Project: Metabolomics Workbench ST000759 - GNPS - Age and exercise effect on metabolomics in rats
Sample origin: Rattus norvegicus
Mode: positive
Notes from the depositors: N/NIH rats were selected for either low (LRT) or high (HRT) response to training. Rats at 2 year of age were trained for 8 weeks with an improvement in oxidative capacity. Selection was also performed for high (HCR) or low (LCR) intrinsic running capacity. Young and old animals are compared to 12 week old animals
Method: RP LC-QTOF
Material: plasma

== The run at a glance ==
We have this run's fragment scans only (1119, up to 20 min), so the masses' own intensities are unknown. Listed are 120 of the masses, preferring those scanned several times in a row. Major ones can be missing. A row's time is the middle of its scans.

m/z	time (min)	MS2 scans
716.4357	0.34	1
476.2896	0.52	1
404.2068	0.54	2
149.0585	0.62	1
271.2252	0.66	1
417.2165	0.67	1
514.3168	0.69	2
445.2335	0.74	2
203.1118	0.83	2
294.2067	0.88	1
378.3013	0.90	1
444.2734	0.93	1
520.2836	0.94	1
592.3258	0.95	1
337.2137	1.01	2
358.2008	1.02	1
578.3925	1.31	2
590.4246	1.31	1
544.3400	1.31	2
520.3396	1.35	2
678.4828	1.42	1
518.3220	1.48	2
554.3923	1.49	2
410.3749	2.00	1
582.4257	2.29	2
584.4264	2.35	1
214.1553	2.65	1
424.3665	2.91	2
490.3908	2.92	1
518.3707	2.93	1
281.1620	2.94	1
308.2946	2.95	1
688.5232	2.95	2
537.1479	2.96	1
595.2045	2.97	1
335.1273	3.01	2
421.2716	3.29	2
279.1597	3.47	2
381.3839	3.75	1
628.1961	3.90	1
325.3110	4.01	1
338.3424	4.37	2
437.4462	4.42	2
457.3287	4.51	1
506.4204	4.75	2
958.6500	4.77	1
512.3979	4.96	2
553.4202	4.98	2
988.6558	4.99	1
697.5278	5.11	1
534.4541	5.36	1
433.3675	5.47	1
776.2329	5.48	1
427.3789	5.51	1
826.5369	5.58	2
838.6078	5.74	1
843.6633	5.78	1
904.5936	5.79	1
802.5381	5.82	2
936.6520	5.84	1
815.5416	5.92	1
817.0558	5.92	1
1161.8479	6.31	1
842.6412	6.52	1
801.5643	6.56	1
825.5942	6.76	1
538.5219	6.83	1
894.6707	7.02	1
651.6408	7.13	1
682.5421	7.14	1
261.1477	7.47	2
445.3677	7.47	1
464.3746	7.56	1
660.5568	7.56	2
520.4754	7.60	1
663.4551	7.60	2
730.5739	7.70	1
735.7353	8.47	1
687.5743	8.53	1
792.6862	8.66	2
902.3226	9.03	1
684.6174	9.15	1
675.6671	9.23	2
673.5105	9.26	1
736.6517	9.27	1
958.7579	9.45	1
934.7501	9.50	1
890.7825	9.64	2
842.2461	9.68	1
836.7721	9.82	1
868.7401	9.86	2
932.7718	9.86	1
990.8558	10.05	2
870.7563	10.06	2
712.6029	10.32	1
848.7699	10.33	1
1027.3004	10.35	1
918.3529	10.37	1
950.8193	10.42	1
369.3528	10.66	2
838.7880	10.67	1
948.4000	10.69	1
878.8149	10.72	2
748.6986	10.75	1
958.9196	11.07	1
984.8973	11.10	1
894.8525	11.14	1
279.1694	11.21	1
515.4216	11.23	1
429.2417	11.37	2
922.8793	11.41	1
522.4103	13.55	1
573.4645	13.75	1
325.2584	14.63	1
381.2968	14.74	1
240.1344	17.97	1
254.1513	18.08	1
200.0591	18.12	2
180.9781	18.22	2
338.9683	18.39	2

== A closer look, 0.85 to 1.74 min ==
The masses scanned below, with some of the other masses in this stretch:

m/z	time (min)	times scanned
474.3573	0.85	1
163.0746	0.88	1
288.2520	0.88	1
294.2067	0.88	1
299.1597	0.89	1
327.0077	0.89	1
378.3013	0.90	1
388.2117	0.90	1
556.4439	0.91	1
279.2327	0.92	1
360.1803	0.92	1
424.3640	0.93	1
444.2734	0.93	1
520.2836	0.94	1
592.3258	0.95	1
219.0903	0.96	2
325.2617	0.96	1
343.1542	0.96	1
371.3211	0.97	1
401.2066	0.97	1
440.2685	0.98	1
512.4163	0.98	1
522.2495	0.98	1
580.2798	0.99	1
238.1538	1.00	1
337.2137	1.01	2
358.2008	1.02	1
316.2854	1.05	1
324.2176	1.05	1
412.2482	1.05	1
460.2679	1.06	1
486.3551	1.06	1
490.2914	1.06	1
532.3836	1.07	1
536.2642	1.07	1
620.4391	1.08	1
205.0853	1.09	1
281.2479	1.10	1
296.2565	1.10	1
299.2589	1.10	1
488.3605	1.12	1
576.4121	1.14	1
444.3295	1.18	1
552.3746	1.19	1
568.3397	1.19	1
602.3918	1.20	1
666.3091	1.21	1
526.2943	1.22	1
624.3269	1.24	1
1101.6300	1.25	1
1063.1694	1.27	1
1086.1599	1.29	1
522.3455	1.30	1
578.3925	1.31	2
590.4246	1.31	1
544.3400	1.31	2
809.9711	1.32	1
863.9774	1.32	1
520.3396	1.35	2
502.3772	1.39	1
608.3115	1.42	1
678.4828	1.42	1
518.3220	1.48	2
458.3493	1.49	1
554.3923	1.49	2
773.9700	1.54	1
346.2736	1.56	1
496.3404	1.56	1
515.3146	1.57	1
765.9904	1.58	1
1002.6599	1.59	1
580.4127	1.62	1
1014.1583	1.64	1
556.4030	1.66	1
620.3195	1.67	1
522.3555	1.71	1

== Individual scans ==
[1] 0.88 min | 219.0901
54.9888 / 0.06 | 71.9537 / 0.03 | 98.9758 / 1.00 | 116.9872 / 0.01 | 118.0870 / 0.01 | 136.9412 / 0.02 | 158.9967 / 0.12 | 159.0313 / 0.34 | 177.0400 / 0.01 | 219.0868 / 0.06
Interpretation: Likely metal adduct ion.

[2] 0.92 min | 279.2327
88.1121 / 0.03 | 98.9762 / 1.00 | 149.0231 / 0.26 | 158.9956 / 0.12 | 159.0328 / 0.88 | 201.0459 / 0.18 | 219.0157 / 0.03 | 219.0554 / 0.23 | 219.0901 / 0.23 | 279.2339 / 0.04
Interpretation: Ion formula probably C18H31O2+. The call may need more than this one scan. Some main peaks are unassigned, so the spectrum may be mixed.

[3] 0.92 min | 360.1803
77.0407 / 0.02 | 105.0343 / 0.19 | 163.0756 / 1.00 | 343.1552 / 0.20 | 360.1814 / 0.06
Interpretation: [M+NH4]+ of C20H22O5; a weak lead is Di(propylene glycol) dibenzoate, CC(COCC(C)OC(=O)c1ccccc1)OC(=O)c1ccccc1 or something close to it.
Annotated peaks: m/z 360.1814 precursor | m/z 343.1552 C20H23O5+ loss of NH3 | m/z 163.0756 C10H11O2+ | m/z 105.0343 C7H5O+
Structure candidates for C20H22O5 [M+NH4]+, most likely first: Di(propylene glycol) dibenzoate, CC(COCC(C)OC(=O)c1ccccc1)OC(=O)c1ccccc1 40% | 3-(3-benzoyloxypropoxy)propyl benzoate, O=C(OCCCOCCCOC(=O)c1ccccc1)c1ccccc1 8% | 2-(2-benzoyloxypropoxy)propyl benzoate, CC(COC(=O)c1ccccc1)OCC(C)OC(=O)c1ccccc1 4% | 2-(1-benzoyloxypropan-2-yloxy)propyl benzoate, CC(COC(=O)c1ccccc1)OC(C)COC(=O)c1ccccc1 3% | other 45%

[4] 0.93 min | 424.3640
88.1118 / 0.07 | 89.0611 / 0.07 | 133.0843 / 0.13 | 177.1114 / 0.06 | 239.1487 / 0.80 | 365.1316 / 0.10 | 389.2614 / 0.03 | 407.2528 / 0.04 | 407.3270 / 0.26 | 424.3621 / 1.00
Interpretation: [M+NH4]+ of C22H46O6; probably Laureth-5, CCCCCCCCCCCCOCCOCCOCCOCCOCCO or a near isomer. Likely class: Organooxygen compounds. A better scan would help confirm this.
Annotated peaks: m/z 424.3621 precursor | m/z 239.1487 C10H23O6+

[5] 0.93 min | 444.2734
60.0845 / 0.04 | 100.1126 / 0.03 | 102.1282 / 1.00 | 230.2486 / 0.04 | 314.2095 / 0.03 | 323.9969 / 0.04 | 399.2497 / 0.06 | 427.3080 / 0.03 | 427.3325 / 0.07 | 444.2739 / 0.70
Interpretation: Small ions: 102.1282 C6H16N+. Ranked ion formulas (unconfirmed): C19H43NO8P+ 0.14; C26H38NO5+ 0.09. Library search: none.

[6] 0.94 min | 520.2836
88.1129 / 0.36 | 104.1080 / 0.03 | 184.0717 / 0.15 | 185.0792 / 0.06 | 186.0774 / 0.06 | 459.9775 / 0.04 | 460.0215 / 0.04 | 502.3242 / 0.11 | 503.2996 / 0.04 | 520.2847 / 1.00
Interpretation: Small ions: 104.1080 C5H14NO+, 88.1129 C5H14N+. No formula scored well. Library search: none.

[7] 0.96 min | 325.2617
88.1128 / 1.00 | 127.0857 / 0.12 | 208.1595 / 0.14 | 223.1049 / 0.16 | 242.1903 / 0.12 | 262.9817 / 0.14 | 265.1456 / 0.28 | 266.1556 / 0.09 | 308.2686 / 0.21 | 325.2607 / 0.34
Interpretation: Small ions: 88.1128 C5H14N+. No formula scored well. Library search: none.

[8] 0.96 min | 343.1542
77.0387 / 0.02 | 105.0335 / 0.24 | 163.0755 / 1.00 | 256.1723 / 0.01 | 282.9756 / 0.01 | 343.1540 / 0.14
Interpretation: Elutes with scan 3, and together they fit one molecule, C20H22O5, as [M+NH4]+ there and [M+H]+ here. [M+H]+ of C20H22O5; best candidate, uncertain: Di(propylene glycol) dibenzoate, CC(COCC(C)OC(=O)c1ccccc1)OC(=O)c1ccccc1. Likely class: Benzene and substituted derivatives.
Annotated peaks: m/z 343.1540 precursor | m/z 163.0755 C10H11O2+ | m/z 105.0335 C7H5O+
Structure candidates for C20H22O5 [M+H]+, most likely first: Di(propylene glycol) dibenzoate, CC(COCC(C)OC(=O)c1ccccc1)OC(=O)c1ccccc1 69% | 2-(2-benzoyloxypropoxy)propyl benzoate, CC(COC(=O)c1ccccc1)OCC(C)OC(=O)c1ccccc1 9% | 3-(3-benzoyloxypropoxy)propyl benzoate, O=C(OCCCOCCCOC(=O)c1ccccc1)c1ccccc1 8% | 2-(1-benzoyloxypropan-2-yloxy)propyl benzoate, CC(COC(=O)c1ccccc1)OC(C)COC(=O)c1ccccc1 8% | other 6%

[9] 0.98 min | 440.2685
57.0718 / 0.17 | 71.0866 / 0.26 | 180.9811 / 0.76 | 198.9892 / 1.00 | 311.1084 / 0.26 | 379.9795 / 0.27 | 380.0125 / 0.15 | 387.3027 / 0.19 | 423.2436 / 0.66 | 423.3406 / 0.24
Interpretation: Ion formula C20H42NO7S+; adduct and structure open.

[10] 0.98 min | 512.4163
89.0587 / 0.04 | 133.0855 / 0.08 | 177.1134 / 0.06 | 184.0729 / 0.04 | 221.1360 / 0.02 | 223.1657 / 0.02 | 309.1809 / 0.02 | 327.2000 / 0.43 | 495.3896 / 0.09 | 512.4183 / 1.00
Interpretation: C26H58NO8+; most likely C26H54O8 as [M+NH4]+. No structure assigned. Likely class: Organooxygen compounds.
Annotated peaks: m/z 512.4183 precursor | m/z 495.3896 C26H55O8+ loss of NH3 | m/z 327.2000 C14H31O8+ | m/z 177.1134 C8H17O4+ | m/z 133.0855 C6H13O3+ | m/z 89.0587 C4H9O2+
Structure candidates for C26H54O8 [M+NH4]+, most likely first: Dodecylheptaglycol, CCCCCCCCCCCCOCCOCCOCCOCCOCCOCCOCCO 14% | CCCCCCCCCCC(C)OCCOCCOCCOCCOCCOCCOCCO (in silico) 7% | CCCCCCCC(CCCC)OCCOCCOCCOCCOCCOCCOCCO 6% | other 73%

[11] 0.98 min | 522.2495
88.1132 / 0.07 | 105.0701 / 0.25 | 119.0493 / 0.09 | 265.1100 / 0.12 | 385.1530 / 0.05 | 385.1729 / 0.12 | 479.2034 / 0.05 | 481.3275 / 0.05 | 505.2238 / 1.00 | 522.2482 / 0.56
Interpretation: Mass differences fit NH3 to 505.2238. Small ions: 105.0701 C8H9+, 88.1132 C5H14N+. Ranked ion formulas (unconfirmed): C22H40N3O9S+ 0.21. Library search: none.

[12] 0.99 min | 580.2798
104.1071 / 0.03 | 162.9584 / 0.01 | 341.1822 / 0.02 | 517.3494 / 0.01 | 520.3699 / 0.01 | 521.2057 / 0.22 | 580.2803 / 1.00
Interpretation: Tentatively the lipid LPC 20:5 (C28H48NO7P, [M+K]+). This ion alone may not settle the call.
Annotated peaks: m/z 580.2803 precursor | m/z 521.2057 C25H39KO7P+ loss of C3H9N | m/z 104.1071 C5H14NO+

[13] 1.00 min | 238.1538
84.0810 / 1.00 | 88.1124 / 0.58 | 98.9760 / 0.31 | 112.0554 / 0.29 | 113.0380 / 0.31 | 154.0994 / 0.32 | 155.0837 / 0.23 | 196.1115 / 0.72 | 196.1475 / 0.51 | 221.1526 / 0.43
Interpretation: Small ions: 88.1124 C5H14N+, 84.0810 C5H10N+. Possible markers: 84.0810 (lysine or pipecolate immonium). No formula scored well. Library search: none.

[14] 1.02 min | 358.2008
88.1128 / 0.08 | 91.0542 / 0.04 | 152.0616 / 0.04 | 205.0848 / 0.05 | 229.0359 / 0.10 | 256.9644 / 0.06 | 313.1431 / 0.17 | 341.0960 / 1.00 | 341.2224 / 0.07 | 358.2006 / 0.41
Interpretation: Mass differences fit C2H7N to 313.1431. Small ions: 88.1128 C5H14N+. No formula scored well. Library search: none.

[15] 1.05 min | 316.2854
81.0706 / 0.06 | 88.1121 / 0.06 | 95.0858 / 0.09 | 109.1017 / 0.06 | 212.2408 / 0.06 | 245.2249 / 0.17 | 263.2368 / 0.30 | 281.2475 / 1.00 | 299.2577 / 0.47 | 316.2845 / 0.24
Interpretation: Ion formula C18H38NO3+; adduct and structure open. Likely class: Fatty Acyls.
Annotated peaks: m/z 316.2845 precursor | m/z 299.2577 C18H35O3+ loss of NH3 | m/z 281.2475 C18H33O2+ loss of H2O + NH3 | m/z 263.2368 C18H31O+ loss of 2 H2O + NH3 | m/z 109.1017 C8H13+ | m/z 95.0858 C7H11+ | m/z 81.0706 C6H9+

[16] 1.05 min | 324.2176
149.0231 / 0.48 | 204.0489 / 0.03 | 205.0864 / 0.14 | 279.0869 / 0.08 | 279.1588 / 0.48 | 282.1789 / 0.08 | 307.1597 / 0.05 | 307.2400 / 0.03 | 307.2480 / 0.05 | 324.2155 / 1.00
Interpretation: Ion formula probably C18H30NO4+. A better scan would help confirm this.
Annotated peaks: m/z 324.2155 precursor | m/z 279.1588 C16H23O4+ loss of C2H7N | m/z 149.0231 C8H5O3+

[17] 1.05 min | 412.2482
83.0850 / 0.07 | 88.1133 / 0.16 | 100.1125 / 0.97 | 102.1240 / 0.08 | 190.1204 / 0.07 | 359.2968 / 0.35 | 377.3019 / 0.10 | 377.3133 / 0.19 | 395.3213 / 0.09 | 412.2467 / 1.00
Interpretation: Small ions: 100.1125 C6H14N+, 88.1133 C5H14N+, 83.0850 C6H11+. No formula scored well. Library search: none.

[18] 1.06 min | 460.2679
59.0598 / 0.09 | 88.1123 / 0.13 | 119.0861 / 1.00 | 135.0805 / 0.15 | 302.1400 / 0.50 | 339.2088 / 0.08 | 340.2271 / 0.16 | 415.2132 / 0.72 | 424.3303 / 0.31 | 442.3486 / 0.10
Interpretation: Ion formula probably C26H38NO6+. A better scan would help confirm this.
Annotated peaks: m/z 415.2132 C24H31O6+ loss of C2H7N | m/z 340.2271 C22H30NO2+ | m/z 302.1400 C17H20NO4+ | m/z 135.0805 C9H11O+ | m/z 119.0861 C9H11+

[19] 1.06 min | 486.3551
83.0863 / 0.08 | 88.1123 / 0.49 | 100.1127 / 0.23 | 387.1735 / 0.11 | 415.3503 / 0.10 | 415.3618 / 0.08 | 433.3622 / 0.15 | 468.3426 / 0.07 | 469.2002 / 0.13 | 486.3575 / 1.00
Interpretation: Mass differences fit H2O to 468.3426. Small ions: 100.1127 C6H14N+, 88.1123 C5H14N+, 83.0863 C6H11+. No formula scored well. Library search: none.

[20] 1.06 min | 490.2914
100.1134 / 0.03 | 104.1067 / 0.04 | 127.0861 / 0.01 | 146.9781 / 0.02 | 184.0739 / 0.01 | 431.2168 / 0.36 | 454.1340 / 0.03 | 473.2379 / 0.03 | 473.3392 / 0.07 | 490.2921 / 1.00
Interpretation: Likely the lipid LPC 14:0 (C22H46NO7P, [M+Na]+).
Annotated peaks: m/z 490.2921 precursor | m/z 431.2168 C19H37NaO7P+ loss of C3H9N | m/z 104.1067 C5H14NO+

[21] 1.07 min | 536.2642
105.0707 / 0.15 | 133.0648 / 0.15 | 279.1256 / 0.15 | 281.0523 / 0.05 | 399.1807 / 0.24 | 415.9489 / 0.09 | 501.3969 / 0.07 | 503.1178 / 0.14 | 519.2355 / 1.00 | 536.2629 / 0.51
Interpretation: Mass differences fit NH3 to 519.2355. Small ions: 105.0707 C8H9+. No formula scored well. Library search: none.

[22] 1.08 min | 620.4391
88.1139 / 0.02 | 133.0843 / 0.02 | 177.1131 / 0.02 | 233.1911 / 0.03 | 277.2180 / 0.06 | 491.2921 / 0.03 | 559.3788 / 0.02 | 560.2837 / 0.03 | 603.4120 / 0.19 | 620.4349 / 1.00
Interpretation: Ion formula probably C32H62NO10+. A better scan would help confirm this.
Annotated peaks: m/z 620.4349 precursor | m/z 603.4120 C32H59O10+ loss of NH3 | m/z 277.2180 C18H29O2+ | m/z 233.1911 C16H25O+ | m/z 177.1131 C8H17O4+
Structure candidates for C32H58O10 [M+NH4]+, most likely first: CCCCCCCCc1ccc(OCCOCCOCCOCCOCCOCCOCCOCCOCCO)cc1 25% | other 75%

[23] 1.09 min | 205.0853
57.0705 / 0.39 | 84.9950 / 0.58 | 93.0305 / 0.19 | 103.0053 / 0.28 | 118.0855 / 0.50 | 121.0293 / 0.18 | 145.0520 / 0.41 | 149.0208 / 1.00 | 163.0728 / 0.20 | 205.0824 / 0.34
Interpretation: Ion formula C12H13O3+; adduct and structure open. Some main peaks are unassigned, so the spectrum may be mixed.

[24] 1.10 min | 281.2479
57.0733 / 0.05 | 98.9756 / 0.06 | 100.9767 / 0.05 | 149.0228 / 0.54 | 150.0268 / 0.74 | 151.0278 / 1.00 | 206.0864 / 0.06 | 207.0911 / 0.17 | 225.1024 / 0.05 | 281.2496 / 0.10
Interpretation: Ion formula probably C18H33O2+. A better scan would help confirm this. Some main peaks are unassigned, so the spectrum may be mixed.

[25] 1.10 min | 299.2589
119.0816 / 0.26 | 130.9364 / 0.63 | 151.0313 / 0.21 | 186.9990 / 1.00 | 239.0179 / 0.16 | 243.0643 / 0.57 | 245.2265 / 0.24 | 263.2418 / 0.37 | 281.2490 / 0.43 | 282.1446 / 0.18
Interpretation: Ion formula C18H35O3+; adduct and structure open. Some main peaks are unassigned, so the spectrum may be mixed.

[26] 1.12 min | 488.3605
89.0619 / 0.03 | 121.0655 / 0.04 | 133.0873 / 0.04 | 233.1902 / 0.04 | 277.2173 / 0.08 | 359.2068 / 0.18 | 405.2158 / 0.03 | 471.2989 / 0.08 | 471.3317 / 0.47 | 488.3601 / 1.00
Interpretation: [M+NH4]+ of C26H46O7, probably CC(C)(C)CC(C)(C)c1ccc(OCCOCCOCCOCCOCCOCCO)cc1. A better scan would help confirm this.
Annotated peaks: m/z 488.3601 precursor | m/z 471.3317 C26H47O7+ loss of NH3 | m/z 359.2068 C18H31O7+ | m/z 233.1902 C16H25O+ | m/z 121.0655 C8H9O+
Structure candidates for C26H46O7 [M+NH4]+, most likely first: CC(C)(C)CC(C)(C)c1ccc(OCCOCCOCCOCCOCCOCCO)cc1 71% | other 29%

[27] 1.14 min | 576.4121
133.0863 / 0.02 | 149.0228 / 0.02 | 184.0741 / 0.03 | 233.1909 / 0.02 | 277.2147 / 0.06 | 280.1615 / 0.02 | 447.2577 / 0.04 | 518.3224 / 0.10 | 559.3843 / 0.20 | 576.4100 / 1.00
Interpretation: [M+NH4]+ of C30H54O9; best candidate, uncertain: Anapoe-X-114, CC(C)(C)CC(C)(C)c1ccc(OCCOCCOCCOCCOCCOCCOCCOCCO)cc1. Likely class: Benzene and substituted derivatives.
Annotated peaks: m/z 576.4100 precursor | m/z 559.3843 C30H55O9+ loss of NH3 | m/z 447.2577 C22H39O9+ | m/z 277.2147 C18H29O2+ | m/z 233.1909 C16H25O+ | m/z 149.0228 C8H5O3+ | m/z 133.0863 C6H13O3+
Structure candidates for C30H54O9 [M+NH4]+, most likely first: Anapoe-X-114, CC(C)(C)CC(C)(C)c1ccc(OCCOCCOCCOCCOCCOCCOCCOCCO)cc1 60% | CCCCCCCCc1ccc(OCCOCCOCCOCCOCCOCCOCCOCCO)cc1 4% | other 36%

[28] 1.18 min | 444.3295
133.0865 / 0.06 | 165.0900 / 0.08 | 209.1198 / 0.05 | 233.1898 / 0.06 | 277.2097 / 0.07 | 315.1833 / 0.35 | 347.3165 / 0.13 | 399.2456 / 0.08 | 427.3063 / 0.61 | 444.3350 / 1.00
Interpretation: [M+NH4]+ of C24H42O6, probably CC(C)(C)CC(C)(C)c1ccc(OCCOCCOCCOCCOCCO)cc1. Likely class: Benzene and substituted derivatives.
Annotated peaks: m/z 444.3350 precursor | m/z 427.3063 C24H43O6+ loss of NH3 | m/z 347.3165 C20H43O4+ loss of C4H3NO2 | m/z 233.1898 C16H25O+
Structure candidates for C24H42O6 [M+NH4]+, most likely first: CC(C)(C)CC(C)(C)c1ccc(OCCOCCOCCOCCOCCO)cc1 76% | other 24%

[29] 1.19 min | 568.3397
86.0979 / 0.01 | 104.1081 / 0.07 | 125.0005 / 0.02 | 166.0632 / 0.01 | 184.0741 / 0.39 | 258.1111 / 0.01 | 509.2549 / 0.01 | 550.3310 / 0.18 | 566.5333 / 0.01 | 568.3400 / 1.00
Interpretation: Level 3: LPC 22:6 | C30H50NO7P | [M+H]+.
Annotated peaks: m/z 568.3400 precursor | m/z 550.3310 C30H49NO6P+ loss of H2O | m/z 184.0741 C5H15NO4P+ | m/z 125.0005 C2H6O4P+ | m/z 104.1081 C5H14NO+

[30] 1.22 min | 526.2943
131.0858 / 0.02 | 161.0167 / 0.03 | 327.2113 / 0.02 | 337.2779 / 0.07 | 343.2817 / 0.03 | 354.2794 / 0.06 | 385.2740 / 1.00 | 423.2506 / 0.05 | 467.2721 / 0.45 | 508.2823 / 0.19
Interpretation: Level 3: LPE 22:6 | C27H44NO7P | [M+H]+. Double-bond position and branching are not determined.
Annotated peaks: m/z 508.2823 C27H43NO6P+ loss of H2O | m/z 385.2740 C25H37O3+

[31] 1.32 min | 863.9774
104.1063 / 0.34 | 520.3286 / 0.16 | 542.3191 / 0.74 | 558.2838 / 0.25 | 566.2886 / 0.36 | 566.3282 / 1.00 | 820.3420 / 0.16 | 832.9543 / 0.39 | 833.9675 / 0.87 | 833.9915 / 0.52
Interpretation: Mass differences fit CH2O to 833.9675. Small ions: 104.1063 C5H14NO+. Possible markers: 104.1063 (choline). No formula scored well. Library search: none.

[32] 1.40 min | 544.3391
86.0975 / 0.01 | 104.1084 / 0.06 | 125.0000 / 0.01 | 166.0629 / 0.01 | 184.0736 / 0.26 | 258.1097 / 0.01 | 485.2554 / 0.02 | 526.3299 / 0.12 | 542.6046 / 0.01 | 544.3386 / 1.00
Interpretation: Level 3: LPC 20:4 | C28H50NO7P | [M+H]+.
Annotated peaks: m/z 544.3386 precursor | m/z 526.3299 C28H49NO6P+ loss of H2O | m/z 184.0736 C5H15NO4P+ | m/z 125.0000 C2H6O4P+ | m/z 86.0975 C5H12N+

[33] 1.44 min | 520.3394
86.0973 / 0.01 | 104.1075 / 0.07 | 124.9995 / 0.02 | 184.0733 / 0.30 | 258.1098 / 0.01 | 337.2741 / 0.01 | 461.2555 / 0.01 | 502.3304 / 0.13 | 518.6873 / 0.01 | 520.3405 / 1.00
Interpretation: Lipid: LPC 18:2 (C26H50NO7P, [M+H]+).
Annotated peaks: m/z 520.3405 precursor | m/z 502.3304 C26H49NO6P+ loss of H2O | m/z 184.0733 C5H15NO4P+ | m/z 124.9995 C2H6O4P+ | m/z 104.1075 C5H14NO+

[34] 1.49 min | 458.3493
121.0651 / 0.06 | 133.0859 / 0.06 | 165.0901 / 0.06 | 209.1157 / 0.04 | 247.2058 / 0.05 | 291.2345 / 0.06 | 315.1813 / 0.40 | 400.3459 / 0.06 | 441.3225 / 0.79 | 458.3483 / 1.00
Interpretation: C25H48NO6+; most likely C25H44O6 as [M+NH4]+. No structure assigned.
Annotated peaks: m/z 458.3483 precursor | m/z 441.3225 C25H45O6+ loss of NH3 | m/z 315.1813 C16H27O6+ | m/z 247.2058 C17H27O+ | m/z 165.0901 C10H13O2+ | m/z 121.0651 C8H9O+
Structure candidates for C25H44O6 [M+NH4]+, most likely first: CCCCCCC(C)(C)c1ccc(OCCOCCOCCOCCOCCO)cc1 50% | CCCCCCCCCc1ccc(OCCOCCOCCOCCOCCO)cc1 6% | CCC(C)CCC(CC)c1ccc(OCCOCCOCCOCCOCCO)cc1 4% | CCCCCC(C)(CC)c1ccc(OCCOCCOCCOCCOCCO)cc1 4% | other 36%

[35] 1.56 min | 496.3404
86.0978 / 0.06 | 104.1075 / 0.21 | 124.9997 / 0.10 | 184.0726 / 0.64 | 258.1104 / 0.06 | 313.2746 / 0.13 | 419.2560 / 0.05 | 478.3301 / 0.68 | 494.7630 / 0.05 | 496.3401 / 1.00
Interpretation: Fragments are those of a lysophosphatidylcholine. Mass fits LPC 16:0, C24H50NO7P, as [M+H]+.
Annotated peaks: m/z 496.3401 precursor | m/z 478.3301 C24H49NO6P+ loss of H2O | m/z 419.2560 C21H40O6P+ | m/z 313.2746 C19H37O3+ | m/z 258.1104 C8H21NO6P+ | m/z 184.0726 C5H15NO4P+ | m/z 124.9997 C2H6O4P+ | m/z 104.1075 C5H14NO+

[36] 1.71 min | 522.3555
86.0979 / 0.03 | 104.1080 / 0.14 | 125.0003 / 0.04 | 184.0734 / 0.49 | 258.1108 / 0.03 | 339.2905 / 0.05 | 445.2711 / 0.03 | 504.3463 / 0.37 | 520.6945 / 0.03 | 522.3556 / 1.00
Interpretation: lysophosphatidylcholine; LPC 18:1; C26H52NO7P; [M+H]+. The chain is known only by its carbons and double bonds.
Annotated peaks: m/z 522.3556 precursor | m/z 504.3463 C26H51NO6P+ loss of H2O | m/z 445.2711 C23H42O6P+ | m/z 339.2905 C21H39O3+ | m/z 258.1108 C8H21NO6P+ | m/z 184.0734 C5H15NO4P+ | m/z 125.0003 C2H6O4P+ | m/z 104.1080 C5H14NO+

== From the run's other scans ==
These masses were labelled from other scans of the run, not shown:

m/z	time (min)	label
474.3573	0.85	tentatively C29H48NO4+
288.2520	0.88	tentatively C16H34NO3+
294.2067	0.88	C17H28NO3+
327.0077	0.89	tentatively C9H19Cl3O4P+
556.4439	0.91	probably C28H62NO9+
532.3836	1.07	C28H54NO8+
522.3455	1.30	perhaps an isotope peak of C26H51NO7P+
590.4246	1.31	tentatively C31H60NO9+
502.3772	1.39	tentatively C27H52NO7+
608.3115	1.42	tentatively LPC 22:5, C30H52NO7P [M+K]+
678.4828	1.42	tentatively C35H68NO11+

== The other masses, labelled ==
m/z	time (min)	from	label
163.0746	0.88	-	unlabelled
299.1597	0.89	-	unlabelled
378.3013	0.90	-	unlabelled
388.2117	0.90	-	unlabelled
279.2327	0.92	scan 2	tentatively C18H31O2+ (the spectrum may be mixed)
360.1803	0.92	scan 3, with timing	probably [M+NH4]+ of the molecule that gives 343.1542 (tentatively Di(propylene glycol) dibenzoate), usually a lab contaminant
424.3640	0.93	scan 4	likely Laureth-5 or an isomer, C22H46O6 [M+NH4]+, usually a lab contaminant
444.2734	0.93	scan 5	unlabelled
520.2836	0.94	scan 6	unlabelled
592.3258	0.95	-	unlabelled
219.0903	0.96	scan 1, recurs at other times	probably a metal adduct ion (perhaps background, or a peak's tail)
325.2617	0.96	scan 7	unlabelled
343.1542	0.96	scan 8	tentatively Di(propylene glycol) dibenzoate, C20H22O5 [M+H]+, usually a lab contaminant
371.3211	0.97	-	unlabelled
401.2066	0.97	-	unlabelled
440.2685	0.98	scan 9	probably C20H42NO7S+
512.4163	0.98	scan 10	probably C26H54O8 [M+NH4]+
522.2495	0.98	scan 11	unlabelled
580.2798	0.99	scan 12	tentatively LPC 20:5, C28H48NO7P [M+K]+
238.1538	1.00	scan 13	unlabelled
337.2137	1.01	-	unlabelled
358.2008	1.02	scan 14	unlabelled
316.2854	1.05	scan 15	C18H38NO3+
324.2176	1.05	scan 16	tentatively C18H30NO4+
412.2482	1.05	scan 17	unlabelled
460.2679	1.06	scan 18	tentatively C26H38NO6+
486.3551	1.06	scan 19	unlabelled
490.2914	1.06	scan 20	likely LPC 14:0, C22H46NO7P [M+Na]+
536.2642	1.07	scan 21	unlabelled
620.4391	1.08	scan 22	tentatively C32H62NO10+
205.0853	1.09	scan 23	probably C12H13O3+ (the spectrum may be mixed)
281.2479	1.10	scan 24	tentatively C18H33O2+ (the spectrum may be mixed)
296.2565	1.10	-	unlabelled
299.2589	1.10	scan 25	probably C18H35O3+ (the spectrum may be mixed)
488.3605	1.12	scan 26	likely CC(C)(C)CC(C)(C)c1ccc(OCCOCCOCCOCCOCCOCCO)cc1, C26H46O7 [M+NH4]+, usually a lab contaminant
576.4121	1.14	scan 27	tentatively Anapoe-X-114, C30H54O9 [M+NH4]+, usually a lab contaminant
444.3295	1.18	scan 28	likely CC(C)(C)CC(C)(C)c1ccc(OCCOCCOCCOCCOCCO)cc1, C24H42O6 [M+NH4]+, usually a lab contaminant
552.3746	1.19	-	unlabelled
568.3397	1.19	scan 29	LPC 22:6, C30H50NO7P [M+H]+
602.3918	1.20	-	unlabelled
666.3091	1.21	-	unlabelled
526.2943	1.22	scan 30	LPE 22:6, C27H44NO7P [M+H]+
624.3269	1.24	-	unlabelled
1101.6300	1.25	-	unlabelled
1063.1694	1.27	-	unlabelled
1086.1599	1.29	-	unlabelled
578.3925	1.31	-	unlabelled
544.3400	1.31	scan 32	LPC 20:4, C28H50NO7P [M+H]+
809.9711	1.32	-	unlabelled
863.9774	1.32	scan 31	unlabelled
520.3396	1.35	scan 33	LPC 18:2, C26H50NO7P [M+H]+
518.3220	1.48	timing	probably [M+Na]+ of the molecule that gives 496.3404 (LPC 16:0)
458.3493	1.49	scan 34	probably C25H44O6 [M+NH4]+
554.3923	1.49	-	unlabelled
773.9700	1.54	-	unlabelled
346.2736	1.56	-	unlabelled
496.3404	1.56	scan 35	LPC 16:0, C24H50NO7P [M+H]+
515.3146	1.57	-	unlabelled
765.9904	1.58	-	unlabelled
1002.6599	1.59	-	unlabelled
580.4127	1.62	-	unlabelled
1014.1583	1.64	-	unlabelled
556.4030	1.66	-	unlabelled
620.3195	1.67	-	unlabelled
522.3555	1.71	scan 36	LPC 18:1, C26H52NO7P [M+H]+

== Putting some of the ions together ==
- At 0.96 min, 2 masses probably come from one molecule, tentatively Di(propylene glycol) dibenzoate (C20H22O5), usually a lab contaminant: 343.1542 [M+H]+ and 360.1803 [M+NH4]+.
- At 1.56 min, 2 masses probably come from one molecule, LPC 16:0 (C24H50NO7P): 496.3404 [M+H]+ and 518.3220 [M+Na]+.